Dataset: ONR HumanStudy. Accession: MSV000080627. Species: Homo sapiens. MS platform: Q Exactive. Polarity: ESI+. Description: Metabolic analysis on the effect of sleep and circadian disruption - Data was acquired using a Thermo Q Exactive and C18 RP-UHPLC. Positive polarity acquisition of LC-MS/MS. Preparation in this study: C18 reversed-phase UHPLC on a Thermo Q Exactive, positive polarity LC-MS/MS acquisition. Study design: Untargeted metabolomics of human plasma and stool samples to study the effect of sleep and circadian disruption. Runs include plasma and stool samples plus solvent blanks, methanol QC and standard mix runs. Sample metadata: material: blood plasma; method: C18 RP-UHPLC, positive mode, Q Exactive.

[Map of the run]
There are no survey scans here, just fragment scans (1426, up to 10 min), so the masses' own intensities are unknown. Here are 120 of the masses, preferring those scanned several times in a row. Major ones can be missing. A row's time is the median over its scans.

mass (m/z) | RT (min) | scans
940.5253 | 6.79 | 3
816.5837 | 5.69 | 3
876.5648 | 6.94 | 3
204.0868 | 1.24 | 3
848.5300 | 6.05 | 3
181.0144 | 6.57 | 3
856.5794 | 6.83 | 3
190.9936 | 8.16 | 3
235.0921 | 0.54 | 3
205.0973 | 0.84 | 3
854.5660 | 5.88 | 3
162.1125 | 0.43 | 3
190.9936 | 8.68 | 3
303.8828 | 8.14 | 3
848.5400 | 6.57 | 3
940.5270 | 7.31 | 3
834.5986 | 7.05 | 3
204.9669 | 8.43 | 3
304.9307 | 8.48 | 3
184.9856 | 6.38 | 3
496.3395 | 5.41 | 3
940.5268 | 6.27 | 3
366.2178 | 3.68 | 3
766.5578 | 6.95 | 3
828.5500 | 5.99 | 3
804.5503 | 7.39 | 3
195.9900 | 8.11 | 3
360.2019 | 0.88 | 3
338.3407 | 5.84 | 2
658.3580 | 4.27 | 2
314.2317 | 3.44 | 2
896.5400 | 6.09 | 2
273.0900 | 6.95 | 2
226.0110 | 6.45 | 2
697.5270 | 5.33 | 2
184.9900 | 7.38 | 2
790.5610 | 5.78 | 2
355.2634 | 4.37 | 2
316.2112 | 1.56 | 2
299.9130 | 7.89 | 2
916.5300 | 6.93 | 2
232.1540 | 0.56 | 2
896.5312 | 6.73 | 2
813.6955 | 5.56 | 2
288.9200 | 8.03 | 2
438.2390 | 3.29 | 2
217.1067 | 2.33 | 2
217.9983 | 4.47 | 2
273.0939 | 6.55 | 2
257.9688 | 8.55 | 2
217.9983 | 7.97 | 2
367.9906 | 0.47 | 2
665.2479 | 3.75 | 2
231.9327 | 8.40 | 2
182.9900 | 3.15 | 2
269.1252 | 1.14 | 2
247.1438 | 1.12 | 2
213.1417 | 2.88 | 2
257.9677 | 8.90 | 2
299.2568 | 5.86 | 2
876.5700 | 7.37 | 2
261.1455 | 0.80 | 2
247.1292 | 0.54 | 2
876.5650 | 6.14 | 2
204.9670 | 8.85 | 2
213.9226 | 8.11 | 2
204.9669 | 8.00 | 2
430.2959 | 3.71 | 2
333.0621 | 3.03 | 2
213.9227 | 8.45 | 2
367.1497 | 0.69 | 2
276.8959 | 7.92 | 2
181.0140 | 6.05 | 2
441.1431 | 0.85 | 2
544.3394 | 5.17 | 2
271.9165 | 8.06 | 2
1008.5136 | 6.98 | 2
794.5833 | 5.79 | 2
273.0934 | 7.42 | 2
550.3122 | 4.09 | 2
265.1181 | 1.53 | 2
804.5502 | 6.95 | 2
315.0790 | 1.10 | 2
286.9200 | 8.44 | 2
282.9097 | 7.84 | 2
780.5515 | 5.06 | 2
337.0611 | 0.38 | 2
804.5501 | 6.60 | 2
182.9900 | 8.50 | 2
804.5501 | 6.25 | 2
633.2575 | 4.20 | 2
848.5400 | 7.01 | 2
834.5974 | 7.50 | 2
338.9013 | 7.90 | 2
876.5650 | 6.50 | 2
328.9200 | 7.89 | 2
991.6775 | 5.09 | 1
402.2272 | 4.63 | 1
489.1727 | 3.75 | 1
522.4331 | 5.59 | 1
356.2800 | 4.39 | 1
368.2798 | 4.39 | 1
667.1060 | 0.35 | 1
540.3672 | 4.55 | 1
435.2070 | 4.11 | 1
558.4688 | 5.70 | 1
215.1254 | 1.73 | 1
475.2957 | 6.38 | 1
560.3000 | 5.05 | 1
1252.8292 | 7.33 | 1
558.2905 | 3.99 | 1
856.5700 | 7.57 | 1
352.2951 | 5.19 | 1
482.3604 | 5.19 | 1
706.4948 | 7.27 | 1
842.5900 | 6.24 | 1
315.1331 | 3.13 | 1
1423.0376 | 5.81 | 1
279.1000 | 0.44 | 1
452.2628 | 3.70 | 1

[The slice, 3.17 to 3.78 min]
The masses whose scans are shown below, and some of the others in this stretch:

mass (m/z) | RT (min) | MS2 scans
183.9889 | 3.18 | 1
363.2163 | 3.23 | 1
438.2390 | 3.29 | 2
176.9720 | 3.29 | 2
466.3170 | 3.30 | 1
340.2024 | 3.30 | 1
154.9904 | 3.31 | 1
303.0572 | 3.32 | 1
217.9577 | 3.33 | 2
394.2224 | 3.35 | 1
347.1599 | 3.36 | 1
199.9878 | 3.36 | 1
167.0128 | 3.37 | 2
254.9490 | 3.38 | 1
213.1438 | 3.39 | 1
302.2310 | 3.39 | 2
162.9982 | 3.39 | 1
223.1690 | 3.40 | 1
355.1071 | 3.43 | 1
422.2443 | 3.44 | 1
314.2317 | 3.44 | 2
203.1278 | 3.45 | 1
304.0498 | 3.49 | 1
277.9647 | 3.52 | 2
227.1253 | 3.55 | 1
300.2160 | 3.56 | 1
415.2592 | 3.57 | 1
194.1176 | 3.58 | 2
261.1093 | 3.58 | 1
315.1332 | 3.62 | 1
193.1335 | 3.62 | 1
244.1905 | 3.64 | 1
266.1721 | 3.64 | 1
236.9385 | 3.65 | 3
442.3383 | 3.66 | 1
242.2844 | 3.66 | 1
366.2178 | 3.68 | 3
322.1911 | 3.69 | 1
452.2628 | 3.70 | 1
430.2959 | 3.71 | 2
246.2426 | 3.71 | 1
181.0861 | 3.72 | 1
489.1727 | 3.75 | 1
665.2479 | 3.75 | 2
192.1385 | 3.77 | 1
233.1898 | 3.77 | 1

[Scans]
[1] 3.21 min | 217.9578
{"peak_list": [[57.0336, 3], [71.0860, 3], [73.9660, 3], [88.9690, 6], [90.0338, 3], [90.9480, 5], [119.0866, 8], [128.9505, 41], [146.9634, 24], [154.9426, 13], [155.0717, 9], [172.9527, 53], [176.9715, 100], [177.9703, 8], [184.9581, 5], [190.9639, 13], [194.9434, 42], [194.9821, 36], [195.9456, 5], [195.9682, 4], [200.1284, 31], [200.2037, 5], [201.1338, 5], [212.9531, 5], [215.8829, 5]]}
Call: Reads as inorganic or metal-containing ion. (p = 0.80)

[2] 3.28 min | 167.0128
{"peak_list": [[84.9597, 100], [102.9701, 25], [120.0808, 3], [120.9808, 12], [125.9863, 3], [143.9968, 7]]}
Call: Reads as inorganic or metal-containing ion. (p = 0.80)

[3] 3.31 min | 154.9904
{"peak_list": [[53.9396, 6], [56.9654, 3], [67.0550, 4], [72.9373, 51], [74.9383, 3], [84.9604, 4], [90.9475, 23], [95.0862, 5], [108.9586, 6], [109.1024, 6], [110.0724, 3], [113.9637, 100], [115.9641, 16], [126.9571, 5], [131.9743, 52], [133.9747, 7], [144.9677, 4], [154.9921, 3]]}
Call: Reads as inorganic or metal-containing ion. (p = 0.80)

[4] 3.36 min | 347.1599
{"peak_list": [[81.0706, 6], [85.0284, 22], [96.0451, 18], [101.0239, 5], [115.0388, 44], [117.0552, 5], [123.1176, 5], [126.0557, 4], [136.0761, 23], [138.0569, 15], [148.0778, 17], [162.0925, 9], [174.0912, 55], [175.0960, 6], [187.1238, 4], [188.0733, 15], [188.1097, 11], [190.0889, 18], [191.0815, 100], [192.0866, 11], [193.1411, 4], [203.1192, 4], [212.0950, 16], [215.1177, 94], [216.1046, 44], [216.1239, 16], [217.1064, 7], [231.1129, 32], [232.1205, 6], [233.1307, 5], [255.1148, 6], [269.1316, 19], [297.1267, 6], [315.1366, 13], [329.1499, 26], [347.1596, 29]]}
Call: Best ion formula, uncertain: C18H23N2O5+. (p = 0.75).
Peak assignments: 81.0706: C6H9+ | 85.0284: C4H5O2+ | 96.0451: C5H6NO+ | 101.0239: C4H5O3+ | 115.0388: C5H7O3+ | 117.0552: C5H9O3+ | 123.1176: C9H15+ | 126.0557: C6H8NO2+ | 136.0761: C8H10NO+ | 174.0912: C11H12NO+ (loss of C7H11NO4) | 187.1238: C12H15N2+ (loss of C6H8O5) | 191.0815: C10H11N2O2+ (loss of C8H12O3) | 203.1192: C12H15N2O+ (loss of C6H8O4) | 212.0950: C13H12N2O+• | 215.1177: C13H15N2O+ (loss of C5H8O4) | 231.1129: C13H15N2O2+ (loss of C5H8O3) | 329.1499: C18H21N2O4+ (loss of H2O) | 347.1596: precursor

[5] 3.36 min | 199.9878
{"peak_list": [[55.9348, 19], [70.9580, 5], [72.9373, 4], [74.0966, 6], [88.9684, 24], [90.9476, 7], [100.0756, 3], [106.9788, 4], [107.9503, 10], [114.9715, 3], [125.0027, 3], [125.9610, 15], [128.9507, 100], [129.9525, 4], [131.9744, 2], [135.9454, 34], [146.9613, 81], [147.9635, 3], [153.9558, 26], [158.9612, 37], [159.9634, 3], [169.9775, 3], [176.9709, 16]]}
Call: Reads as inorganic or metal-containing ion. (p = 0.80)

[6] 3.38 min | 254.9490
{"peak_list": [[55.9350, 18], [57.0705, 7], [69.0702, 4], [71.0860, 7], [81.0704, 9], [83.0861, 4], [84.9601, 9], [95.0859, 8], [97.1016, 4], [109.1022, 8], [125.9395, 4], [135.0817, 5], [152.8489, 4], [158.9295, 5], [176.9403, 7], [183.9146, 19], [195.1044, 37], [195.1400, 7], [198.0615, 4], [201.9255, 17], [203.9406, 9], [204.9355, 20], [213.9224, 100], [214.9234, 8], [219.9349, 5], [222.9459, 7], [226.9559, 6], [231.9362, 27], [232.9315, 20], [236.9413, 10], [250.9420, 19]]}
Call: Reads as inorganic or metal-containing ion. (p = 0.80)

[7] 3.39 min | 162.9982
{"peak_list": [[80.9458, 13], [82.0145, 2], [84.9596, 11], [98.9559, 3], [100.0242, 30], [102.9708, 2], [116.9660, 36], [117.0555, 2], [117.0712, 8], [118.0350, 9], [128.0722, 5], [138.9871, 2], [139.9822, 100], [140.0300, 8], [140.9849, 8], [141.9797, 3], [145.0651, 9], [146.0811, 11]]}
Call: Reads as inorganic or metal-containing ion. This scan alone may not settle the call. (p = 0.78)

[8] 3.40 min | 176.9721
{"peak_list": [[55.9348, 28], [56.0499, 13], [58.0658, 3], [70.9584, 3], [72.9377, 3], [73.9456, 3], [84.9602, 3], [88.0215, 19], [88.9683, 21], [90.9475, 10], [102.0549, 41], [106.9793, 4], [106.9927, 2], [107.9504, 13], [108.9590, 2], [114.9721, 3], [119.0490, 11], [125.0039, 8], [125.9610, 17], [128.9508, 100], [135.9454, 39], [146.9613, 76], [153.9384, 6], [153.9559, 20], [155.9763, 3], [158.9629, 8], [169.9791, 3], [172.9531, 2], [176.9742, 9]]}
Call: Reads as inorganic or metal-containing ion. (p = 0.80)

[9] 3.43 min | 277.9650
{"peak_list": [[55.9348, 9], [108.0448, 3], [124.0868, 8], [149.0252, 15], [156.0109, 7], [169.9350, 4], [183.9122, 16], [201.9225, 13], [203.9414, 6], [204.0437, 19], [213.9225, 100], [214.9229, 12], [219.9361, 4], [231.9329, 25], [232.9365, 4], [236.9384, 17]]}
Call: Reads as inorganic or metal-containing ion. (p = 0.80)

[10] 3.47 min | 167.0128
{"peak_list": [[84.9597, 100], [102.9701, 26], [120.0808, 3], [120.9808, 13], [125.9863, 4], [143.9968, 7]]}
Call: Reads as inorganic or metal-containing ion. (p = 0.80)

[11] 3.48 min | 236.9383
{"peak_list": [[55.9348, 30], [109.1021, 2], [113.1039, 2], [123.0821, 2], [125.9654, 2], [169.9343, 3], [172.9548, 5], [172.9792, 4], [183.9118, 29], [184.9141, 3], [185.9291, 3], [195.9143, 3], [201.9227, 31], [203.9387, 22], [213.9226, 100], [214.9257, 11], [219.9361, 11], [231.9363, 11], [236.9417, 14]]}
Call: Reads as inorganic or metal-containing ion. (p = 0.80)

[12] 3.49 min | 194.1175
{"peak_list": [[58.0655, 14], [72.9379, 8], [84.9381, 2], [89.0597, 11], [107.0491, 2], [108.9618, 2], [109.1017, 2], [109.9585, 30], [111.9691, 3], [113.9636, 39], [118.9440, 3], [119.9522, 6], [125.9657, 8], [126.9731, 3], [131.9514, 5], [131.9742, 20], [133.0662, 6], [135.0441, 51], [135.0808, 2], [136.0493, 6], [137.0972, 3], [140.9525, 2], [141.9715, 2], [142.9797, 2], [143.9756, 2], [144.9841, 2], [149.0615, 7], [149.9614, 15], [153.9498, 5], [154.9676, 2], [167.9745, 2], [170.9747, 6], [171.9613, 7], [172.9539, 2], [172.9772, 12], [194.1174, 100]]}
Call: Best ion formula, uncertain: C11H16NO2+.

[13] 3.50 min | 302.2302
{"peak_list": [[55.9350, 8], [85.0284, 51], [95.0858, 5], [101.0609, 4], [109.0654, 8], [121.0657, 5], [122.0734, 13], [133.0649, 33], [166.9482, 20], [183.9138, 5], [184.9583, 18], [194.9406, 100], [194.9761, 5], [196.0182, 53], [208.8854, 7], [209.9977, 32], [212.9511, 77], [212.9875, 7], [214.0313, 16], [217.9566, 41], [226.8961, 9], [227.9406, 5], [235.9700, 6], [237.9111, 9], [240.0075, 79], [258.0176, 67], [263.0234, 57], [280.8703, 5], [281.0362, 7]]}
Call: By mass alone: 85.0284 C4H5O2+. Formula: undetermined. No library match.

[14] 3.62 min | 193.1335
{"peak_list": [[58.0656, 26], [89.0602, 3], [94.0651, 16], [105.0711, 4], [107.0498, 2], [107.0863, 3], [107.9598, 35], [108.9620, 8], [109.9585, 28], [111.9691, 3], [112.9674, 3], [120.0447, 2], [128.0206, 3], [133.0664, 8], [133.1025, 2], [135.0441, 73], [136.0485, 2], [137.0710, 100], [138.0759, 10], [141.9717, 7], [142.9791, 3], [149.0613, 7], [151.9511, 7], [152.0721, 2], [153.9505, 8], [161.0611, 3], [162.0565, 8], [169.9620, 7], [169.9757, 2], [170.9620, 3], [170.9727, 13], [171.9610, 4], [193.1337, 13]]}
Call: Likely formula C11H16N2O ([M+H]+, ion C11H17N2O+).

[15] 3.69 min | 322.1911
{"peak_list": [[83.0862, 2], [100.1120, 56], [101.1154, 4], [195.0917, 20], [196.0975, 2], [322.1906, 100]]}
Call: Best ion formula, uncertain: C20H24N3O+. (p = 0.74).
Peak assignments: 100.1120: C6H14N+ | 195.0917: C13H11N2+ (loss of C7H13NO) | 322.1906: precursor

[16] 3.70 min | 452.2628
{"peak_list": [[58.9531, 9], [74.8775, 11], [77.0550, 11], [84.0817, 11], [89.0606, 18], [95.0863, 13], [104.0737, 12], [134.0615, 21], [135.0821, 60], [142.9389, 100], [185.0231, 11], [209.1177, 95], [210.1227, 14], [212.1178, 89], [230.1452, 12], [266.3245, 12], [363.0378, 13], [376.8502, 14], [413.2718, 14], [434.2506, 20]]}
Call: Mass differences fit H2O to 434.2506. By mass alone: 95.0863 C7H11+, 89.0606 C4H9O2+, 84.0817 C5H10N+. Often a marker: 89.0606 (polyethylene glycol unit); isomers are possible. Formula: undetermined. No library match.

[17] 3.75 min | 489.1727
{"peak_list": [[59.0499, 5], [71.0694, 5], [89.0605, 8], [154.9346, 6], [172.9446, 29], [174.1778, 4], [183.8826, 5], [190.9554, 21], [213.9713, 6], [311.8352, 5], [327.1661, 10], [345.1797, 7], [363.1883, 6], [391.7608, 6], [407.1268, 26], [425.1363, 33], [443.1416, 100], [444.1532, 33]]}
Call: Mass differences fit CH3NO to 444.1532. By mass alone: 89.0605 C4H9O2+, 59.0499 C3H7O+. Formula: undetermined. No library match.

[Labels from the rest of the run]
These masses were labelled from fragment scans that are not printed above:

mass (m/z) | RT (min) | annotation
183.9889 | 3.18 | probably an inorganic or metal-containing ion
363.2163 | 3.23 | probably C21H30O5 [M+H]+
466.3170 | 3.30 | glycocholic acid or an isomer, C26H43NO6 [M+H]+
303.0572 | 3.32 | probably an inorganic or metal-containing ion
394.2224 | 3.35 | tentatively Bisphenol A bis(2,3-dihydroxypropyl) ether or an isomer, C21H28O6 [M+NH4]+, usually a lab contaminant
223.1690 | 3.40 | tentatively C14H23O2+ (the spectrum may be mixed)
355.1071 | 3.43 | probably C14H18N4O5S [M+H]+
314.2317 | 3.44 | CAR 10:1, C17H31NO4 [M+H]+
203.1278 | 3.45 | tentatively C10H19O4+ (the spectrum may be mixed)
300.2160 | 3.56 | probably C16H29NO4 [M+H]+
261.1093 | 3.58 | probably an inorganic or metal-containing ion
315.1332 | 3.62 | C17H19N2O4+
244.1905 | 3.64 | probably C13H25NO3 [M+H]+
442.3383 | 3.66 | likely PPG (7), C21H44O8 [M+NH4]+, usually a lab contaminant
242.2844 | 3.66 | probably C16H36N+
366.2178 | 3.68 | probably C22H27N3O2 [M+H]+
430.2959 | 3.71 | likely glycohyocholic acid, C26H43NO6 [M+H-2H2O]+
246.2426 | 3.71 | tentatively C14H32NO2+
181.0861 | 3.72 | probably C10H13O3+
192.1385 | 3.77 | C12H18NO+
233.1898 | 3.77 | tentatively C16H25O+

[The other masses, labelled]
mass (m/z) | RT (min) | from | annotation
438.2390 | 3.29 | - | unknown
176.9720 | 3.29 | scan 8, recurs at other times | probably an inorganic or metal-containing ion (perhaps background, or a peak's tail)
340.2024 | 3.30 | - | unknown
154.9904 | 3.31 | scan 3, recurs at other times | probably an inorganic or metal-containing ion (perhaps background, or a peak's tail)
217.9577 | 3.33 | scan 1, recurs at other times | probably an inorganic or metal-containing ion (perhaps background, or a peak's tail)
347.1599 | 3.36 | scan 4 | tentatively C18H23N2O5+
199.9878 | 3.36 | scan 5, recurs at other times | probably an inorganic or metal-containing ion (perhaps background, or a peak's tail)
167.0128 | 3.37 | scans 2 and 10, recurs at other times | probably an inorganic or metal-containing ion (perhaps background, or a peak's tail)
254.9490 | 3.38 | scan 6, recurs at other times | probably an inorganic or metal-containing ion (perhaps background, or a peak's tail)
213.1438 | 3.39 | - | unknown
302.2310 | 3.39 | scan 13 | unknown
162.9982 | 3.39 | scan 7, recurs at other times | probably an inorganic or metal-containing ion (perhaps background, or a peak's tail)
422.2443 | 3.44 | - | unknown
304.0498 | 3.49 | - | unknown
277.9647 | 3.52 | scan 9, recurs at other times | probably an inorganic or metal-containing ion (perhaps background, or a peak's tail)
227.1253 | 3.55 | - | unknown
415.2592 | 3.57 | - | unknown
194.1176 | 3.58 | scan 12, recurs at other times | tentatively C11H16NO2+ (perhaps background, or a peak's tail)
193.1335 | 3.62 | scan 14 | probably C11H16N2O [M+H]+
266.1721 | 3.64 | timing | probably [M+Na]+ of the molecule that gives 244.1905 (C13H25NO3)
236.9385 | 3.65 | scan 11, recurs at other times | probably an inorganic or metal-containing ion (perhaps background, or a peak's tail)
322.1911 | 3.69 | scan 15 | tentatively C20H24N3O+
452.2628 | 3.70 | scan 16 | unknown
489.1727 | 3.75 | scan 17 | unknown
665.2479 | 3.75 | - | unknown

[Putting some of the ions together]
- At 3.64 min, 2 masses probably come from one molecule, C13H25NO3: 244.1905 [M+H]+ and 266.1721 [M+Na]+.